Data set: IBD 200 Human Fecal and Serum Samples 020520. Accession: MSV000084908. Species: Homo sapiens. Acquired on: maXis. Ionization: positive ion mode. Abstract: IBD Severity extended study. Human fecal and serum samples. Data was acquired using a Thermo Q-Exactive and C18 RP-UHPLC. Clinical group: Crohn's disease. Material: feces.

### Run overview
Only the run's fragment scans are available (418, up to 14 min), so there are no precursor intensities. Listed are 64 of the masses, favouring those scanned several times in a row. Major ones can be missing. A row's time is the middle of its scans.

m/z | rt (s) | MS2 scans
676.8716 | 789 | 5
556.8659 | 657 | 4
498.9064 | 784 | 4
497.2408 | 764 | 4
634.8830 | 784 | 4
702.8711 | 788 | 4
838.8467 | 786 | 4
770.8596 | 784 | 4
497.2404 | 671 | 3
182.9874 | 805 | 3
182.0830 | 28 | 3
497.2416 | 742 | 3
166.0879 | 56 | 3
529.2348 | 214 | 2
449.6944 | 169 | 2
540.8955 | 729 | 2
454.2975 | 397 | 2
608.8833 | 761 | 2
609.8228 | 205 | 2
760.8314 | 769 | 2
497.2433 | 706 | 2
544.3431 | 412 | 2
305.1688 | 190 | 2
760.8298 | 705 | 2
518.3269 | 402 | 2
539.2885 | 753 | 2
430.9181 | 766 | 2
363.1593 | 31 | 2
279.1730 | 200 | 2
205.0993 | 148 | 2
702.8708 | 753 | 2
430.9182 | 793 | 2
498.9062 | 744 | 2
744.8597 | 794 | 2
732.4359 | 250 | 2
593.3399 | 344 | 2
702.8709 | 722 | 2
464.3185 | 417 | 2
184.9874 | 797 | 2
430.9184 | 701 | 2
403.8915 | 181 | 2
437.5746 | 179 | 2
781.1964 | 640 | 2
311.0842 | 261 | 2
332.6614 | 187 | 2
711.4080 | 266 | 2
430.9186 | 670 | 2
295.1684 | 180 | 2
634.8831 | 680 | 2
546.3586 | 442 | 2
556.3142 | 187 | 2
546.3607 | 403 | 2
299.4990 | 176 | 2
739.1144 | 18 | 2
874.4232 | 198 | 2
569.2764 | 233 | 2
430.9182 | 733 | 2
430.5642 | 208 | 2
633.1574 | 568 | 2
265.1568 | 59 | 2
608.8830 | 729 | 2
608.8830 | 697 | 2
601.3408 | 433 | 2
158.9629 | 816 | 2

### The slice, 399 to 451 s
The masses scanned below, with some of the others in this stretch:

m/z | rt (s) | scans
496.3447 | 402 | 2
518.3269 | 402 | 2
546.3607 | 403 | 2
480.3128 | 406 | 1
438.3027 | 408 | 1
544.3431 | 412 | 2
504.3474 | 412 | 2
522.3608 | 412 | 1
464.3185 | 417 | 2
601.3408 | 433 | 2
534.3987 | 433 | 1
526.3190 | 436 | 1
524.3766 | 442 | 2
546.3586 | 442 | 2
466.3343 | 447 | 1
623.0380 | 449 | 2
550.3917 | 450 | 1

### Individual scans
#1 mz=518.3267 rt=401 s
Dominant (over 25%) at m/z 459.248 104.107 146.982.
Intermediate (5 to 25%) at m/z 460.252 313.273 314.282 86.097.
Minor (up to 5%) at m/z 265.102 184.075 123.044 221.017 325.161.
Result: Likely the lipid LPC 16:0 (C24H50NO7P, [M+Na]+).
Annotated peaks:
- 86.097: C5H12N+
- 104.107: C5H14NO+
- 313.273: C19H37O3+
- 459.248: C21H41NaO7P+ loss of C3H9N

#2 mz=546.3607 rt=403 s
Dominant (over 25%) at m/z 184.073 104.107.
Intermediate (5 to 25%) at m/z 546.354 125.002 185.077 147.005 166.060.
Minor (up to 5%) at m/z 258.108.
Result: Likely the lipid LPC 20:3 (C28H52NO7P, [M+H]+).
Annotated peaks:
- 104.107: C5H14NO+
- 147.005: CH8O6P+
- 184.073: C5H15NO4P+
- 258.108: C8H21NO6P+
- 546.354: C28H53NO7P+ precursor

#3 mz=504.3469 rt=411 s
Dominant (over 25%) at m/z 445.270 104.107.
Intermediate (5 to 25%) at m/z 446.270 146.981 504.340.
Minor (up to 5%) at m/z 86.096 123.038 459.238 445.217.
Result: A weak lead: LPC O-16:0, C24H52NO6P, [M+Na]+.
Annotated peaks:
- 86.096: C5H12N+
- 104.107: C5H14NO+
- 146.981: C2H5NaO4P+
- 445.270: C21H43NaO6P+ loss of C3H9N
- 504.340: C24H52NNaO6P+ precursor

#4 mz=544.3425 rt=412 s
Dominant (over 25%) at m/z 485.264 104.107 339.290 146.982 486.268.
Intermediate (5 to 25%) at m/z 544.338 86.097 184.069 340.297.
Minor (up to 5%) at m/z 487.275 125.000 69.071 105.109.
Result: A weak lead: LPC 18:1, C26H52NO7P, [M+Na]+.
Annotated peaks:
- 86.097: C5H12N+
- 104.107: C5H14NO+
- 146.982: C2H5NaO4P+
- 485.264: C23H43NaO7P+ loss of C3H9N
- 487.275: C23H45NaO7P+ loss of C3H7N
- 544.338: C26H52NNaO7P+ precursor

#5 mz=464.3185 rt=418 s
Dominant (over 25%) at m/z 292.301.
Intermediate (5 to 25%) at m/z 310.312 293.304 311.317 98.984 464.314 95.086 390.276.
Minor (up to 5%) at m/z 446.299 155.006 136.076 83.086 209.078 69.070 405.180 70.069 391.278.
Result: C23H47NO6P+; most likely C23H46NO6P as [M+H]+. No structure assigned. Class: Glycerophospholipids. A better scan would help confirm this.
Annotated peaks:
- 95.086: C7H11+
- 98.984: H4O4P+
- 292.301: C20H38N+
- 310.312: C20H40NO+
- 390.276: C20H41NO4P+ loss of C3H6O2
- 446.299: C23H45NO5P+ loss of H2O
- 464.314: C23H47NO6P+ precursor
Chance of each structure for C23H46NO6P [M+H]+:
- CCCCCC=CCC=CCCCCCCCCNCCOP(=O)(O)OCC(O)CO (in silico), p=0.12
- something else, p=0.88

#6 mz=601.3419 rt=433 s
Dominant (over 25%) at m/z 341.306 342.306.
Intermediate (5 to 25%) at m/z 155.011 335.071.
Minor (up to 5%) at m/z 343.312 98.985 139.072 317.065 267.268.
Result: Likely the lipid LPI 18:0 (C27H53O12P, [M+H]+). A better scan would help confirm this.
Annotated peaks:
- 335.071: C9H20O11P+
- 341.306: C21H41O3+

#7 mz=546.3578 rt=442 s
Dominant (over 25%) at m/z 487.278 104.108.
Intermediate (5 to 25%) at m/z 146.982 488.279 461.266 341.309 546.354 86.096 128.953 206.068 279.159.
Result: A weak lead: LPC 18:0, C26H54NO7P, [M+Na]+. A better scan would help confirm this.
Annotated peaks:
- 86.096: C5H12N+
- 104.108: C5H14NO+
- 146.982: C2H5NaO4P+
- 461.266: C21H43NaO7P+ loss of C5H11N
- 487.278: C23H45NaO7P+ loss of C3H9N
- 546.354: C26H54NNaO7P+ precursor

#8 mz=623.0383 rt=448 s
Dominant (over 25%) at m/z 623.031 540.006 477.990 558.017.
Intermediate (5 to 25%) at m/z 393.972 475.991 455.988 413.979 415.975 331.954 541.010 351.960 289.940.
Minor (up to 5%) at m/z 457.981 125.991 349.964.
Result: Likely inorganic or metal-containing ion. A better scan would help confirm this.

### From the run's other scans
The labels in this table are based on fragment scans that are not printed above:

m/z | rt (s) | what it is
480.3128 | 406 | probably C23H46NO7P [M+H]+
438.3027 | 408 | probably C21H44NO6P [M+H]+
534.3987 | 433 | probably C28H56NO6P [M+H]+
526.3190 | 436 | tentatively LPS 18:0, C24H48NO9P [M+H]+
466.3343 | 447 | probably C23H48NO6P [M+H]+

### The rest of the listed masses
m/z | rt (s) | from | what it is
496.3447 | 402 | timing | probably [M+H]+ of the molecule that gives 518.3269 (likely LPC 16:0)
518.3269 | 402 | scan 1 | likely LPC 16:0, C24H50NO7P [M+Na]+
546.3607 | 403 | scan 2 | likely LPC 20:3, C28H52NO7P [M+H]+
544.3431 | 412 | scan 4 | tentatively LPC 18:1, C26H52NO7P [M+Na]+
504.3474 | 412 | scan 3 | tentatively LPC O-16:0, C24H52NO6P [M+Na]+
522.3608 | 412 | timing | probably [M+H]+ of the molecule that gives 544.3431 (tentatively LPC 18:1)
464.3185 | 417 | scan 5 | probably C23H46NO6P [M+H]+
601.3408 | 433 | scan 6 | likely LPI 18:0, C27H53O12P [M+H]+
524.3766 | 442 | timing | probably [M+H]+ of the molecule that gives 546.3586 (tentatively LPC 18:0)
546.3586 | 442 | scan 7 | tentatively LPC 18:0, C26H54NO7P [M+Na]+
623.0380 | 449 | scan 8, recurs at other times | probably an inorganic or metal-containing ion (perhaps background, or a peak's tail)
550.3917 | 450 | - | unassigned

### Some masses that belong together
- At 402 s, 2 masses probably come from one molecule, likely LPC 16:0 (C24H50NO7P): 518.3269 [M+Na]+ and 496.3447 [M+H]+.
- At 412 s, 2 masses probably come from one molecule, tentatively LPC 18:1 (C26H52NO7P): 544.3431 [M+Na]+ and 522.3608 [M+H]+.
- At 442 s, 2 masses probably come from one molecule, tentatively LPC 18:0 (C26H54NO7P): 546.3586 [M+Na]+ and 524.3766 [M+H]+.